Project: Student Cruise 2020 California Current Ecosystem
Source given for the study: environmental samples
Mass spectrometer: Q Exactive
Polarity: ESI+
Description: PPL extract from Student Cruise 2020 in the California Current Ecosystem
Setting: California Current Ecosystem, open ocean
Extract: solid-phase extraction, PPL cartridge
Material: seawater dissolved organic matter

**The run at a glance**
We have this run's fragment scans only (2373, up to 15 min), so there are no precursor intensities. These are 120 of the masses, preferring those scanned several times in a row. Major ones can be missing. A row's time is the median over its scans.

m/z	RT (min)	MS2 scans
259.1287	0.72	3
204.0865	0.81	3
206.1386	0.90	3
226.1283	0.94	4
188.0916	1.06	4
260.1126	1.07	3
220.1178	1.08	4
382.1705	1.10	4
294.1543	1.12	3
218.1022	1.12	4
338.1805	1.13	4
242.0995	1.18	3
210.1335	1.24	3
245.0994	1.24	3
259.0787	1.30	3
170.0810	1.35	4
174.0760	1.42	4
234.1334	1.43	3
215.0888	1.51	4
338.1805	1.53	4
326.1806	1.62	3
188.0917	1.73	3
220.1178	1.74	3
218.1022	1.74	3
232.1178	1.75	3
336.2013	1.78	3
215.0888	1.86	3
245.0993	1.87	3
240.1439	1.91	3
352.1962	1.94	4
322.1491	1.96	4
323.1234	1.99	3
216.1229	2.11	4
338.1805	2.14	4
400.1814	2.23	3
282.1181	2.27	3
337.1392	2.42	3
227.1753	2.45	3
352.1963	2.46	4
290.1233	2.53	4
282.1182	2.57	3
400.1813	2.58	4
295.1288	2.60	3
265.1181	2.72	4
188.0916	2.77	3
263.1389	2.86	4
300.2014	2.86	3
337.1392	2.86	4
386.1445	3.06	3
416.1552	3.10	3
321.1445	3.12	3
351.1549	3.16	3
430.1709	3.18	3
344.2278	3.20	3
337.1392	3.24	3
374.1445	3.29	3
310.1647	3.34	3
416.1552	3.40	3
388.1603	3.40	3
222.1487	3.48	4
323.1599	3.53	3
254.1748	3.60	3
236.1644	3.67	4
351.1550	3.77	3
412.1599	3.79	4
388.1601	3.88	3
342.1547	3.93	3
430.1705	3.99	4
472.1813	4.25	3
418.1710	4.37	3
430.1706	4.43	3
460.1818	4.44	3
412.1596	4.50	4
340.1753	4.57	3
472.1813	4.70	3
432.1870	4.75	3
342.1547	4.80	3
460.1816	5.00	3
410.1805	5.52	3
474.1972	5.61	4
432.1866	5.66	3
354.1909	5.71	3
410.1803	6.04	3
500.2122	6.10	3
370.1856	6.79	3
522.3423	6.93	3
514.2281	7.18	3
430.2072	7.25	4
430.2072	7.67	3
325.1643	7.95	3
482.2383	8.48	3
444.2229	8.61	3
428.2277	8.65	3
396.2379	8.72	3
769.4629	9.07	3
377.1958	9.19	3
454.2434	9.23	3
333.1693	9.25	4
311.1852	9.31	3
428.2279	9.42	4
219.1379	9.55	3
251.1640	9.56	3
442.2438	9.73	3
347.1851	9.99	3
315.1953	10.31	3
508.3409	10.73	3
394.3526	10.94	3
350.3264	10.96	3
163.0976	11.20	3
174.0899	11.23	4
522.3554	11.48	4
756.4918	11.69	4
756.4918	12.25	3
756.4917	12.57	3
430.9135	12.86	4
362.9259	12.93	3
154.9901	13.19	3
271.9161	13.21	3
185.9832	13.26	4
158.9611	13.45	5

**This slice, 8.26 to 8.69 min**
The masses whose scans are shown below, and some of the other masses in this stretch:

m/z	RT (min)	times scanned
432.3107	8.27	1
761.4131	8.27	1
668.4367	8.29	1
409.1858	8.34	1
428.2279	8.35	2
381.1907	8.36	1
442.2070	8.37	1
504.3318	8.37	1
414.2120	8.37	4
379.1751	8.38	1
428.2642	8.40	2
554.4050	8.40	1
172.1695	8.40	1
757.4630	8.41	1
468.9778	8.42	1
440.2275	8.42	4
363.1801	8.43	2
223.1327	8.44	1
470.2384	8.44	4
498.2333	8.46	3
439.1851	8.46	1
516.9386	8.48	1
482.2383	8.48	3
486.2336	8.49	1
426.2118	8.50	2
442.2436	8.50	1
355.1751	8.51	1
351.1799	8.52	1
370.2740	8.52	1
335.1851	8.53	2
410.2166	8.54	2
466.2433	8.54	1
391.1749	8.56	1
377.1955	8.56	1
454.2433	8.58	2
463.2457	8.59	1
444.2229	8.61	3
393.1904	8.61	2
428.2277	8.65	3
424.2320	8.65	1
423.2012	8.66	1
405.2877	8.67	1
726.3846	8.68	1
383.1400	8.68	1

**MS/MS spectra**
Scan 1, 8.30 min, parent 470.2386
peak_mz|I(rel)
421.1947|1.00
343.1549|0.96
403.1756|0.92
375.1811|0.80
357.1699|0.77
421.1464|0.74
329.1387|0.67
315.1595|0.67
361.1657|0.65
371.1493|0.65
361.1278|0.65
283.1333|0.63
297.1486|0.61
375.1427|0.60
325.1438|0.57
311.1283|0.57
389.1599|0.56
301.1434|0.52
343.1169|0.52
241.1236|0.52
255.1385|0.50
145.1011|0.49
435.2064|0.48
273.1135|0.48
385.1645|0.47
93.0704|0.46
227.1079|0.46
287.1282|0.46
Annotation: C23H36NO9+; most likely C23H32O9 as [M+NH4]+. No structure assigned. Estimated probability 0.97.
Fragment ions:
93.0704 = C7H9+
145.1011 = C11H13+
227.1079 = C15H15O2+
241.1236 = C16H17O2+
255.1385 = C17H19O2+
325.1438 = C20H21O4+
343.1549 = C20H23O5+
357.1699 = C21H25O5+
361.1657 = C20H25O6+
371.1493 = C21H23O6+
375.1811 = C21H27O6+
389.1599 = C21H25O7+
403.1756 = C22H27O7+

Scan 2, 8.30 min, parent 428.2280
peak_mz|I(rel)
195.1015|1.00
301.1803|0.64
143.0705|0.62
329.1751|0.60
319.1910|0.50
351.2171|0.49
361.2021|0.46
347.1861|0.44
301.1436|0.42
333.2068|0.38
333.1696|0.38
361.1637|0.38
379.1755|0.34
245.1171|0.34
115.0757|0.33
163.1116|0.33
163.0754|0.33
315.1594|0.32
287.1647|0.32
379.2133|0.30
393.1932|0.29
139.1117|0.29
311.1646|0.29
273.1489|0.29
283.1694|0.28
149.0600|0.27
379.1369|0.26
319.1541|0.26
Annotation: C21H34NO8+; most likely C21H30O8 as [M+NH4]+. No structure assigned. Estimated probability 0.86.
Fragment ions:
115.0757 = C6H11O2+
139.1117 = C9H15O+
143.0705 = C7H11O3+
149.0600 = C9H9O2+
163.0754 = C10H11O2+
163.1116 = C11H15O+
195.1015 = C11H15O3+
283.1694 = C19H23O2+
287.1647 = C18H23O3+
301.1436 = C18H21O4+
301.1803 = C19H25O3+
311.1646 = C20H23O3+
315.1594 = C19H23O4+
319.1541 = C18H23O5+
319.1910 = C19H27O4+ loss of C2H7NO4
329.1751 = C20H25O4+
333.2068 = C20H29O4+ loss of CH5NO4
347.1861 = C20H27O5+
351.2171 = C20H31O5+ loss of CH3NO3
379.1755 = C20H27O7+

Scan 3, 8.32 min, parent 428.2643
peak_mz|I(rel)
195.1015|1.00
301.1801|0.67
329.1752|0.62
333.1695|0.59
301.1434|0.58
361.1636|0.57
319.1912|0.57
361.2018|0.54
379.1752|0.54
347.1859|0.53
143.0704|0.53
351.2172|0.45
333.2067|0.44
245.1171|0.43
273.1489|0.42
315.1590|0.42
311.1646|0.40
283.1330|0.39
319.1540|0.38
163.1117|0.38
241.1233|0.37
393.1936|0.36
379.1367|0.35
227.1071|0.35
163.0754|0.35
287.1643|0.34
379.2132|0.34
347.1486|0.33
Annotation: C22H38NO7+; most likely C22H34O7 as [M+NH4]+. No structure assigned. Estimated probability 0.95.
Fragment ions:
143.0704 = C7H11O3+
163.0754 = C10H11O2+
163.1117 = C11H15O+
195.1015 = C11H15O3+
227.1071 = C15H15O2+
301.1801 = C19H25O3+
311.1646 = C20H23O3+
319.1912 = C19H27O4+
329.1752 = C20H25O4+
333.2067 = C20H29O4+
347.1859 = C20H27O5+
351.2172 = C20H31O5+ loss of C2H7NO2
361.2018 = C21H29O5+
379.2132 = C21H31O6+

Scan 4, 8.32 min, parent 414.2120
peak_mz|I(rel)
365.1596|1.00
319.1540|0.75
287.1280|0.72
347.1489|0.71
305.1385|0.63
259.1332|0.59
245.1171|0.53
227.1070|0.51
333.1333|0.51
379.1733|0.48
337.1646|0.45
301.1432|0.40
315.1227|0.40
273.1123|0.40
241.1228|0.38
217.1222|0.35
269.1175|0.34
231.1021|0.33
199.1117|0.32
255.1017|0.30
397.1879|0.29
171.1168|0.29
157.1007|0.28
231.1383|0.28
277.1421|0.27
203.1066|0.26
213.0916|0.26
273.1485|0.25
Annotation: C20H32NO8+; most likely C20H28O8 as [M+NH4]+. No structure assigned. Estimated probability 0.99.
Fragment ions:
157.1007 = C12H13+
171.1168 = C13H15+
199.1117 = C14H15O+
203.1066 = C13H15O2+
213.0916 = C14H13O2+
217.1222 = C14H17O2+ loss of C6H15NO6
227.1070 = C15H15O2+
231.1383 = C15H19O2+ loss of C5H13NO6
269.1175 = C17H17O3+
273.1485 = C17H21O3+
287.1280 = C17H19O4+
305.1385 = C17H21O5+
315.1227 = C18H19O5+
319.1540 = C18H23O5+
333.1333 = C18H21O6+
337.1646 = C18H25O6+ loss of C2H7NO2
347.1489 = C19H23O6+
365.1596 = C19H25O7+
397.1879 = C20H29O8+ loss of NH3

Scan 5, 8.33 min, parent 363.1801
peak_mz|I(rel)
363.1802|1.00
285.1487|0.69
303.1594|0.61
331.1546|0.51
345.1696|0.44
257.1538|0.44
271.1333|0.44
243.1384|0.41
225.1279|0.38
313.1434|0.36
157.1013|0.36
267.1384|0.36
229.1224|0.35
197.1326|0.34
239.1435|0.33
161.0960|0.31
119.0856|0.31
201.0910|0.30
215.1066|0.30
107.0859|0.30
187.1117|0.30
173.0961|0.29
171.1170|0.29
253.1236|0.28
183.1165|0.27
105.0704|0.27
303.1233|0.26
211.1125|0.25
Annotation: The ion is C20H27O6+. Estimated probability 1.00.
Fragment ions:
105.0704 = C8H9+
107.0859 = C8H11+
119.0856 = C9H11+
157.1013 = C12H13+
161.0960 = C11H13O+
171.1170 = C13H15+ loss of C7H12O6
173.0961 = C12H13O+ loss of C8H14O5
183.1165 = C14H15+ loss of C6H12O6
187.1117 = C13H15O+ loss of C7H12O5
197.1326 = C15H17+ loss of C5H10O6
201.0910 = C13H13O2+ loss of C7H14O4
211.1125 = C15H15O+ loss of C5H12O5
215.1066 = C14H15O2+ loss of C6H12O4
225.1279 = C16H17O+ loss of C4H10O5
229.1224 = C15H17O2+ loss of C5H10O4
239.1435 = C17H19O+ loss of C3H8O5
243.1384 = C16H19O2+ loss of C4H8O4
253.1236 = C17H17O2+
257.1538 = C17H21O2+ loss of C3H6O4
267.1384 = C18H19O2+
271.1333 = C17H19O3+ loss of C3H8O3
285.1487 = C18H21O3+ loss of C2H6O3
303.1233 = C17H19O5+ loss of C3H8O
303.1594 = C18H23O4+ loss of C2H4O2
313.1434 = C19H21O4+
331.1546 = C19H23O5+ loss of CH4O
345.1696 = C20H25O5+ loss of H2O
363.1802 = C20H27O6+ (precursor)

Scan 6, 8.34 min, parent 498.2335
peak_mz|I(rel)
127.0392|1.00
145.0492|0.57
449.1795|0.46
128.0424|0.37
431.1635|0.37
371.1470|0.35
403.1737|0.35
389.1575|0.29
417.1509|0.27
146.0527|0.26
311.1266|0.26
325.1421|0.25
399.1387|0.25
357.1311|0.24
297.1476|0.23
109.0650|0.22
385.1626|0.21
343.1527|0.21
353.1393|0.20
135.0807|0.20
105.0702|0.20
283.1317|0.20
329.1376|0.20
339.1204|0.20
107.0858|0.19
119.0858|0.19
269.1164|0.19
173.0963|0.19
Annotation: C24H36NO10+; most likely C24H32O10 as [M+NH4]+. No structure assigned.

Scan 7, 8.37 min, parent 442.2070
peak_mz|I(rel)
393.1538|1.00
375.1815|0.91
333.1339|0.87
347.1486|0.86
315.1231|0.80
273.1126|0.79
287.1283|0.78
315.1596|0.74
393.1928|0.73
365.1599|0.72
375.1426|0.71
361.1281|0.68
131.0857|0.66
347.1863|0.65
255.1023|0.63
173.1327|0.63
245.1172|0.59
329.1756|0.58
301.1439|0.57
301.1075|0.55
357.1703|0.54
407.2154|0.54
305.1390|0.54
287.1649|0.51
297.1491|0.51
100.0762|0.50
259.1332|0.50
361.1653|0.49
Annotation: The ion is C21H32NO9+. Estimated probability 1.00.
Fragment ions:
131.0857 = C10H11+
173.1327 = C13H17+
245.1172 = C15H17O3+ loss of C6H15NO6
259.1332 = C16H19O3+ loss of C5H13NO6
287.1649 = C18H23O3+ loss of C3H9NO6
297.1491 = C19H21O3+
301.1439 = C18H21O4+
305.1390 = C17H21O5+ loss of C4H11NO4
315.1231 = C18H19O5+
315.1596 = C19H23O4+
329.1756 = C20H25O4+
333.1339 = C18H21O6+
347.1863 = C20H27O5+ loss of CH5NO4
361.1653 = C20H25O6+
365.1599 = C19H25O7+ loss of C2H7NO2

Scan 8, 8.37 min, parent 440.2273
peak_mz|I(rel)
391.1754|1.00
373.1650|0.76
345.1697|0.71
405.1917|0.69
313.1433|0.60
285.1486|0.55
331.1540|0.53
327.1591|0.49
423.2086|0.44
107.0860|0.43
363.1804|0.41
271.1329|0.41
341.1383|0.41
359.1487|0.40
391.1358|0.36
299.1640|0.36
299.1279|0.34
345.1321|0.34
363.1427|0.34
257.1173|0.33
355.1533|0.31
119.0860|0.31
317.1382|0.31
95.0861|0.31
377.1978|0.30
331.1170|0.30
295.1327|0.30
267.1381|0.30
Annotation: C22H34NO8+; most likely C22H30O8 as [M+NH4]+. No structure assigned. Estimated probability 0.96.
Fragment ions:
95.0861 = C7H11+
107.0860 = C8H11+
119.0860 = C9H11+
327.1591 = C20H23O4+
331.1540 = C19H23O5+
345.1697 = C20H25O5+
363.1804 = C20H27O6+ loss of C2H7NO2
373.1650 = C21H25O6+
377.1978 = C21H29O6+ loss of CH5NO2
391.1754 = C21H27O7+
405.1917 = C22H29O7+ loss of H2O + NH3

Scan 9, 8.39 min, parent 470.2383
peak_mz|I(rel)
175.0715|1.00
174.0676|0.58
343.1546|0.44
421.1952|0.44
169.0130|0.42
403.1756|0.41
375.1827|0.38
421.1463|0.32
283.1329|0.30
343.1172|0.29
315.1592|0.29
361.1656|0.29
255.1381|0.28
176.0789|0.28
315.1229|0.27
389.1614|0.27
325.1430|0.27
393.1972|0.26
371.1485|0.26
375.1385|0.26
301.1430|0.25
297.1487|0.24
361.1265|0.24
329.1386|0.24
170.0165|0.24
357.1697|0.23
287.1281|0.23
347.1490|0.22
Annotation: C23H36NO9+; most likely C23H32O9 as [M+NH4]+. No structure assigned.

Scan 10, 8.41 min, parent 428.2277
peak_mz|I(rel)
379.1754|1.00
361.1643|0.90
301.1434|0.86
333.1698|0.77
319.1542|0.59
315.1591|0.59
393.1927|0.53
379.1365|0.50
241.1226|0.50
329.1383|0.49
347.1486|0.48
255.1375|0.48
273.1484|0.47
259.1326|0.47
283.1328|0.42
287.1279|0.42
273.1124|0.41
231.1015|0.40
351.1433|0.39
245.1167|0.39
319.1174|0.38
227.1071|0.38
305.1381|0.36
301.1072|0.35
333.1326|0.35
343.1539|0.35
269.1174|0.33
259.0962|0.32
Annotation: C21H34NO8+; most likely C21H30O8 as [M+NH4]+. No structure assigned.

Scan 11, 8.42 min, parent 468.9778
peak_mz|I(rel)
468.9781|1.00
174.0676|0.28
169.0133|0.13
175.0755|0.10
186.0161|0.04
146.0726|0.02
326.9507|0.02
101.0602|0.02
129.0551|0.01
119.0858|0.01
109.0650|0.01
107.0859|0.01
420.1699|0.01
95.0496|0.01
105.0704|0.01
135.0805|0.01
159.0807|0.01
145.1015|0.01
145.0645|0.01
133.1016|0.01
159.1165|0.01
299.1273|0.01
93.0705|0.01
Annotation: By mass alone: 129.0551 C6H9O3+, 119.0858 C9H11+, 101.0602 C5H9O2+. Formula: undetermined. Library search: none.

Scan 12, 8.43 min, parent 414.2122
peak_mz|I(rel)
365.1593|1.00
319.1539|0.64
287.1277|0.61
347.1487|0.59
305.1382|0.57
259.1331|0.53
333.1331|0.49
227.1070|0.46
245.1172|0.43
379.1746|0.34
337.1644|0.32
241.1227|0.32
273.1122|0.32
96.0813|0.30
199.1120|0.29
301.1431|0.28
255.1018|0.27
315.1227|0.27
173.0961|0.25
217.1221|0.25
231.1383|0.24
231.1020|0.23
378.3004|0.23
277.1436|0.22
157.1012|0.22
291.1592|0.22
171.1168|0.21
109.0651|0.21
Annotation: The ion is C20H32NO8+.

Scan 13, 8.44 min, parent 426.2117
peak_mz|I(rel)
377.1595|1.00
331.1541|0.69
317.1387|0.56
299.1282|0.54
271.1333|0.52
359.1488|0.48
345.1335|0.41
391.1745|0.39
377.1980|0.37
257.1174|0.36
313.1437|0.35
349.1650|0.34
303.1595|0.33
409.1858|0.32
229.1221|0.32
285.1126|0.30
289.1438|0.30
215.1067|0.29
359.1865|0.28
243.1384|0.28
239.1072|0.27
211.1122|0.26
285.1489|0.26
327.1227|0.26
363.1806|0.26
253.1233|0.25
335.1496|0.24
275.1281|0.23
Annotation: C21H32NO8+; most likely C21H28O8 as [M+NH4]+. No structure assigned. Estimated probability 0.99.
Fragment ions:
211.1122 = C15H15O+
215.1067 = C14H15O2+
229.1221 = C15H17O2+ loss of C6H15NO6
243.1384 = C16H19O2+ loss of C5H13NO6
275.1281 = C16H19O4+ loss of C5H13NO4
285.1489 = C18H21O3+
289.1438 = C17H21O4+ loss of C4H11NO4
299.1282 = C18H19O4+
303.1595 = C18H23O4+ loss of C3H9NO4
313.1437 = C19H21O4+
317.1387 = C18H21O5+
327.1227 = C19H19O5+
331.1541 = C19H23O5+
335.1496 = C18H23O6+ loss of C3H9NO2
345.1335 = C19H21O6+
349.1650 = C19H25O6+ loss of C2H7NO2
363.1806 = C20H27O6+ loss of CH5NO2
377.1595 = C20H25O7+
409.1858 = C21H29O8+ loss of NH3

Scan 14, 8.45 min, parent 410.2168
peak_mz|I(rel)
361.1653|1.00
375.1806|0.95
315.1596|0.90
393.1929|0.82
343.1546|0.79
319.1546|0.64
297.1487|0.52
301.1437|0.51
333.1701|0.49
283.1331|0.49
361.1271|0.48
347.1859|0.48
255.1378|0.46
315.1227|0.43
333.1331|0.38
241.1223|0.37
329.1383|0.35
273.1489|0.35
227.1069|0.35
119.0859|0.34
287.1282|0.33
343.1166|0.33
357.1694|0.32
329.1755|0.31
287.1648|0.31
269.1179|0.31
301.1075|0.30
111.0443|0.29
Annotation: C21H32NO7+; most likely C21H28O7 as [M+NH4]+. No structure assigned. Estimated probability 0.97.
Fragment ions:
111.0443 = C6H7O2+
119.0859 = C9H11+
273.1489 = C17H21O3+ loss of C4H11NO4
283.1331 = C18H19O3+
287.1648 = C18H23O3+ loss of C3H9NO4
297.1487 = C19H21O3+
301.1437 = C18H21O4+
315.1227 = C18H19O5+
315.1596 = C19H23O4+
319.1546 = C18H23O5+ loss of C3H9NO2
329.1755 = C20H25O4+
333.1701 = C19H25O5+ loss of C2H7NO2
343.1546 = C20H23O5+
347.1859 = C20H27O5+ loss of CH5NO2
361.1653 = C20H25O6+
375.1806 = C21H27O6+ loss of H2O + NH3
393.1929 = C21H29O7+ loss of NH3

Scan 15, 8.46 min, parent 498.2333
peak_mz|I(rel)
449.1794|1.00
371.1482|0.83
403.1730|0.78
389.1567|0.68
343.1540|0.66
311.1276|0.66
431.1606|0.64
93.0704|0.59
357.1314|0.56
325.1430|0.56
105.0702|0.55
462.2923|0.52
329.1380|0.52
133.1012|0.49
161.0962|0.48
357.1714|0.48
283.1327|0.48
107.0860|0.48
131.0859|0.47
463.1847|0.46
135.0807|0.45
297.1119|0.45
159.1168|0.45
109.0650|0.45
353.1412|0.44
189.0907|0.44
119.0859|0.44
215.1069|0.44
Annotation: The ion is C24H36NO10+. This scan alone may not settle the call. Estimated probability 0.97.
Fragment ions:
93.0704 = C7H9+
105.0702 = C8H9+
107.0860 = C8H11+
109.0650 = C7H9O+
119.0859 = C9H11+
131.0859 = C10H11+
133.1012 = C10H13+
135.0807 = C9H11O+
159.1168 = C12H15+
161.0962 = C11H13O+
189.0907 = C12H13O2+
215.1069 = C14H15O2+
357.1714 = C21H25O5+

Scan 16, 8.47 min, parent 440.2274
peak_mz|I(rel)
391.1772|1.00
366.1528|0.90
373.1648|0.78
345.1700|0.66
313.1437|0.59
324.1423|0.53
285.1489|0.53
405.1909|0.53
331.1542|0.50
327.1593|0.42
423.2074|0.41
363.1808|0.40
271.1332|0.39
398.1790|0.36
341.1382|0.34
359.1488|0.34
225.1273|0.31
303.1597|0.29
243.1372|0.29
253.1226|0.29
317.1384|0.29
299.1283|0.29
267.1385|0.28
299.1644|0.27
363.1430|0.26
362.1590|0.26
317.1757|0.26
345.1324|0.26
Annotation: C22H34NO8+; most likely C22H30O8 as [M+NH4]+. No structure assigned. Estimated probability 0.99.
Fragment ions:
225.1273 = C16H17O+
299.1644 = C19H23O3+
303.1597 = C18H23O4+ loss of C4H11NO4
313.1437 = C19H21O4+
317.1757 = C19H25O4+ loss of C3H9NO4
327.1593 = C20H23O4+
331.1542 = C19H23O5+
345.1700 = C20H25O5+
363.1808 = C20H27O6+ loss of C2H7NO2
373.1648 = C21H25O6+
391.1772 = C21H27O7+
405.1909 = C22H29O7+ loss of H2O + NH3

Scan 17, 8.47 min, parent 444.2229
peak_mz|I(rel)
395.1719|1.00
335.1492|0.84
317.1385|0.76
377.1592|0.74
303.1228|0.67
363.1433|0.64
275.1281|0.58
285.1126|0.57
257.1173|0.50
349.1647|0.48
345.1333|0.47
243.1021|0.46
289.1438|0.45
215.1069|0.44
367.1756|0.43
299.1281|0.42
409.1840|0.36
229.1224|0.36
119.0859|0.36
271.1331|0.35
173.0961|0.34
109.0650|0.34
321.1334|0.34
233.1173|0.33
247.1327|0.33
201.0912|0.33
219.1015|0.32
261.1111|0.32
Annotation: C21H34NO9+; most likely C21H30O9 as [M+NH4]+. No structure assigned. Estimated probability 0.95.
Fragment ions:
109.0650 = C7H9O+
119.0859 = C9H11+
173.0961 = C12H13O+
201.0912 = C13H13O2+
215.1069 = C14H15O2+
219.1015 = C13H15O3+
229.1224 = C15H17O2+
233.1173 = C14H17O3+
243.1021 = C15H15O3+
247.1327 = C15H19O3+ loss of C6H15NO6
299.1281 = C18H19O4+
317.1385 = C18H21O5+
335.1492 = C18H23O6+
345.1333 = C19H21O6+
349.1647 = C19H25O6+
367.1756 = C19H27O7+ loss of C2H7NO2
395.1719 = C20H27O8+

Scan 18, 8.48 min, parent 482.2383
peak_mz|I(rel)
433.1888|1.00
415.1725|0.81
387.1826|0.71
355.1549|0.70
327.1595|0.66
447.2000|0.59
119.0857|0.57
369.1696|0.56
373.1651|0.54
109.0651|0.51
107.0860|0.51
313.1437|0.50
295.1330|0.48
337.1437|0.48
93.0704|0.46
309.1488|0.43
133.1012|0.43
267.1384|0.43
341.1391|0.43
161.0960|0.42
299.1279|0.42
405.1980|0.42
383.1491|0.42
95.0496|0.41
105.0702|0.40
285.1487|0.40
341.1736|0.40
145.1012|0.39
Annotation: C24H36NO9+; most likely C24H32O9 as [M+NH4]+. No structure assigned. Estimated probability 0.93.
Fragment ions:
93.0704 = C7H9+
95.0496 = C6H7O+
105.0702 = C8H9+
107.0860 = C8H11+
109.0651 = C7H9O+
119.0857 = C9H11+
133.1012 = C10H13+
145.1012 = C11H13+
161.0960 = C11H13O+
285.1487 = C18H21O3+ loss of C6H15NO6
337.1437 = C21H21O4+
355.1549 = C21H23O5+
369.1696 = C22H25O5+
373.1651 = C21H25O6+
383.1491 = C22H23O6+

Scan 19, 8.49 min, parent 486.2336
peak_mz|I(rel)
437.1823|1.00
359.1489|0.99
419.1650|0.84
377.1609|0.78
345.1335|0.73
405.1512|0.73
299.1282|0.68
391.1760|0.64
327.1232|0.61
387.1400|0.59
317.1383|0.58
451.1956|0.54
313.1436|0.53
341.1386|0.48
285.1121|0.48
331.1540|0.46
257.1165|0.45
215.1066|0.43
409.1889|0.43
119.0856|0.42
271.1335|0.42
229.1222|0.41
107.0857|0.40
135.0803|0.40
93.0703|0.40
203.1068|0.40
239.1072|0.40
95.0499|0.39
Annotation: C23H36NO10+; most likely C23H32O10 as [M+NH4]+. No structure assigned. Estimated probability 0.95.
Fragment ions:
93.0703 = C7H9+
95.0499 = C6H7O+
107.0857 = C8H11+
119.0856 = C9H11+
135.0803 = C9H11O+
203.1068 = C13H15O2+
215.1066 = C14H15O2+
229.1222 = C15H17O2+
239.1072 = C16H15O2+
341.1386 = C20H21O5+
359.1489 = C20H23O6+
377.1609 = C20H25O7+
391.1760 = C21H27O7+
437.1823 = C22H29O9+

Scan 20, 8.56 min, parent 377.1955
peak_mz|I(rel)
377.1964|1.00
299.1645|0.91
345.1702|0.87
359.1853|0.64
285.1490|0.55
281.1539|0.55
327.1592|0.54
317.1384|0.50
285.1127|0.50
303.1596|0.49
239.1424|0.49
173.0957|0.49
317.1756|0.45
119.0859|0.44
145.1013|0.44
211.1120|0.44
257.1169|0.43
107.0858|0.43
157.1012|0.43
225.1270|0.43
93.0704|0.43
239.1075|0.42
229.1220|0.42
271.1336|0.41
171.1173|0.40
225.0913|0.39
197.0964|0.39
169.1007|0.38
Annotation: The ion is C21H29O6+. May be an in-source fragment. Estimated probability 1.00.
Fragment ions:
93.0704 = C7H9+
107.0858 = C8H11+
119.0859 = C9H11+
145.1013 = C11H13+
157.1012 = C12H13+
169.1007 = C13H13+
171.1173 = C13H15+
173.0957 = C12H13O+
197.0964 = C14H13O+ loss of C7H16O5
211.1120 = C15H15O+ loss of C6H14O5
271.1336 = C17H19O3+ loss of C4H10O3
281.1539 = C19H21O2+
285.1490 = C18H21O3+ loss of C3H8O3
299.1645 = C19H23O3+ loss of C2H6O3
303.1596 = C18H23O4+ loss of C3H6O2
317.1384 = C18H21O5+ loss of C3H8O
317.1756 = C19H25O4+ loss of C2H4O2
327.1592 = C20H23O4+
345.1702 = C20H25O5+ loss of CH4O
359.1853 = C21H27O5+ loss of H2O
377.1964 = C21H29O6+ (precursor)

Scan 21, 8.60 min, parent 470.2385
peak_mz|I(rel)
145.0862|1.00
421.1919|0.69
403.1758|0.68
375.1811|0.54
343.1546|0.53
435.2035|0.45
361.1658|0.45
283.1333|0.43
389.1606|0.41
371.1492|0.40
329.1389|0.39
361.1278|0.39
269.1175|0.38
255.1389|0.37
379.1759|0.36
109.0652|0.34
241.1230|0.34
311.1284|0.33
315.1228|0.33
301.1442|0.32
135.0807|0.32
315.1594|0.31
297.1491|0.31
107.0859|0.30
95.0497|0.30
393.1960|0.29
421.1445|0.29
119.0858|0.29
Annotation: C23H36NO9+; most likely C23H32O9 as [M+NH4]+. No structure assigned. Estimated probability 0.95.
Fragment ions:
95.0497 = C6H7O+
107.0859 = C8H11+
109.0652 = C7H9O+
119.0858 = C9H11+
135.0807 = C9H11O+
145.0862 = C7H13O3+
241.1230 = C16H17O2+
255.1389 = C17H19O2+
343.1546 = C20H23O5+
361.1658 = C20H25O6+
371.1492 = C21H23O6+
375.1811 = C21H27O6+
379.1759 = C20H27O7+ loss of C3H9NO2
389.1606 = C21H25O7+
403.1758 = C22H27O7+
435.2035 = C23H31O8+ loss of H2O + NH3

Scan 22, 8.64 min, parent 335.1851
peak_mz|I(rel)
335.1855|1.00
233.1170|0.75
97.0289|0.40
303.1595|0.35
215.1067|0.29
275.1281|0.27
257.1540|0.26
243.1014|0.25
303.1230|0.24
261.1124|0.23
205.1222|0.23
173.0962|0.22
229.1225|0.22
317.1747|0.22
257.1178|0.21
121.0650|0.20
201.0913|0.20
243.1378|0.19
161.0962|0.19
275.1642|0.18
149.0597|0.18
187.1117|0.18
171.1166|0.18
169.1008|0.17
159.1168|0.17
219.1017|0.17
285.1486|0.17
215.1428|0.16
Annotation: The ion is C19H27O5+. Estimated probability 1.00.
Fragment ions:
97.0289 = C5H5O2+
121.0650 = C8H9O+
149.0597 = C9H9O2+ loss of C10H18O3
159.1168 = C12H15+ loss of C7H12O5
161.0962 = C11H13O+ loss of C8H14O4
169.1008 = C13H13+ loss of C6H14O5
171.1166 = C13H15+ loss of C6H12O5
173.0962 = C12H13O+ loss of C7H14O4
187.1117 = C13H15O+ loss of C6H12O4
201.0913 = C13H13O2+ loss of C6H14O3
205.1222 = C13H17O2+ loss of C6H10O3
215.1067 = C14H15O2+ loss of C5H12O3
215.1428 = C15H19O+ loss of C4H8O4
219.1017 = C13H15O3+ loss of C6H12O2
229.1225 = C15H17O2+ loss of C4H10O3
233.1170 = C14H17O3+ loss of C5H10O2
243.1378 = C16H19O2+ loss of C3H8O3
257.1178 = C16H17O3+
257.1540 = C17H21O2+ loss of C2H6O3
261.1124 = C15H17O4+ loss of C4H10O
275.1281 = C16H19O4+ loss of C3H8O
275.1642 = C17H23O3+ loss of C2H4O2
285.1486 = C18H21O3+
303.1595 = C18H23O4+ loss of CH4O
317.1747 = C19H25O4+ loss of H2O
335.1855 = C19H27O5+ (precursor)

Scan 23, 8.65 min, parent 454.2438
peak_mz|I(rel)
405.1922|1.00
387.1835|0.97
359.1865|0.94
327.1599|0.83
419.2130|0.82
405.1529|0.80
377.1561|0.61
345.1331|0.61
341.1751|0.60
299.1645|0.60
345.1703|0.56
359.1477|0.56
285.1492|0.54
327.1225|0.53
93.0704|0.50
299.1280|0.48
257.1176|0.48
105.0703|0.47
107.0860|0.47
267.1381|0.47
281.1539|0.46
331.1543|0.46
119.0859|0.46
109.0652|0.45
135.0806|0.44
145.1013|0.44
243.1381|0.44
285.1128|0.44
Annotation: C23H36NO8+; most likely C23H32O8 as [M+NH4]+. No structure assigned. Estimated probability 0.95.
Fragment ions:
93.0704 = C7H9+
105.0703 = C8H9+
107.0860 = C8H11+
109.0652 = C7H9O+
119.0859 = C9H11+
135.0806 = C9H11O+
145.1013 = C11H13+
243.1381 = C16H19O2+
327.1599 = C20H23O4+
341.1751 = C21H25O4+
345.1703 = C20H25O5+
359.1865 = C21H27O5+
405.1922 = C22H29O7+

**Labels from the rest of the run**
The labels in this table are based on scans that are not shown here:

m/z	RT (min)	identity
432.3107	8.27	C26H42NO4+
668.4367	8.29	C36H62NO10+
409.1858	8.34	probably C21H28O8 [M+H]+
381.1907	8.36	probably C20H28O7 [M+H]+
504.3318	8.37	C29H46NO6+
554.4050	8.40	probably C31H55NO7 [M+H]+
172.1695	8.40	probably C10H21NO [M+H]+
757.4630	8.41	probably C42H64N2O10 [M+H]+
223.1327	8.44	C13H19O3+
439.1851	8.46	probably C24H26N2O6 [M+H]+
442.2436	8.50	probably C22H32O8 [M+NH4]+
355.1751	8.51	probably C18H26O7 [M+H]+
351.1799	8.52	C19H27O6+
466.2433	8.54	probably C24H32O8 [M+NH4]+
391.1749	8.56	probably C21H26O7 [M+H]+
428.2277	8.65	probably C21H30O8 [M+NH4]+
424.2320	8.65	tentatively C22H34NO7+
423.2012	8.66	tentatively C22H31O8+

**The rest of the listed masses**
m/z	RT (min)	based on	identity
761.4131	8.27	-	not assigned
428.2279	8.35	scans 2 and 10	probably C21H30O8 [M+NH4]+
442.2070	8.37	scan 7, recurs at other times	C21H32NO9+ (perhaps background, or a peak's tail)
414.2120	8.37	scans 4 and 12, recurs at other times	probably C20H28O8 [M+NH4]+ (perhaps background, or a peak's tail)
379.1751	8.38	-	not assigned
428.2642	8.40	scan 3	probably C22H34O7 [M+NH4]+
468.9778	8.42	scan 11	not assigned
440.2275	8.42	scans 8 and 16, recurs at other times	probably C22H30O8 [M+NH4]+ (perhaps background, or a peak's tail)
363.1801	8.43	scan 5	C20H27O6+
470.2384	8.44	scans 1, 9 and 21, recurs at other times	probably C23H32O9 [M+NH4]+ (perhaps background, or a peak's tail)
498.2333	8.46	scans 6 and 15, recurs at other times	probably C24H32O10 [M+NH4]+ (perhaps background, or a peak's tail)
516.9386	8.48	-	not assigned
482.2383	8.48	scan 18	probably C24H32O9 [M+NH4]+
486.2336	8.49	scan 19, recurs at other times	probably C23H32O10 [M+NH4]+ (perhaps background, or a peak's tail)
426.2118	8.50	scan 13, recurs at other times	probably C21H28O8 [M+NH4]+ (perhaps background, or a peak's tail)
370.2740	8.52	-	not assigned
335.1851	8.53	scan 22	C19H27O5+
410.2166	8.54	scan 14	probably C21H28O7 [M+NH4]+
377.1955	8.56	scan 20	C21H29O6+
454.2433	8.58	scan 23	probably C23H32O8 [M+NH4]+
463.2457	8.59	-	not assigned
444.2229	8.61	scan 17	probably C21H30O9 [M+NH4]+
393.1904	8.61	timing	probably [M+H]+ of the molecule that gives 410.2166 (C21H28O7)
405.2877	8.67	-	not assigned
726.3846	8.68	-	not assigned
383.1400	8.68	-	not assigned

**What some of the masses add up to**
- At 8.54 min, 2 masses probably come from one molecule, C21H28O7: 410.2166 [M+NH4]+ and 393.1904 [M+H]+.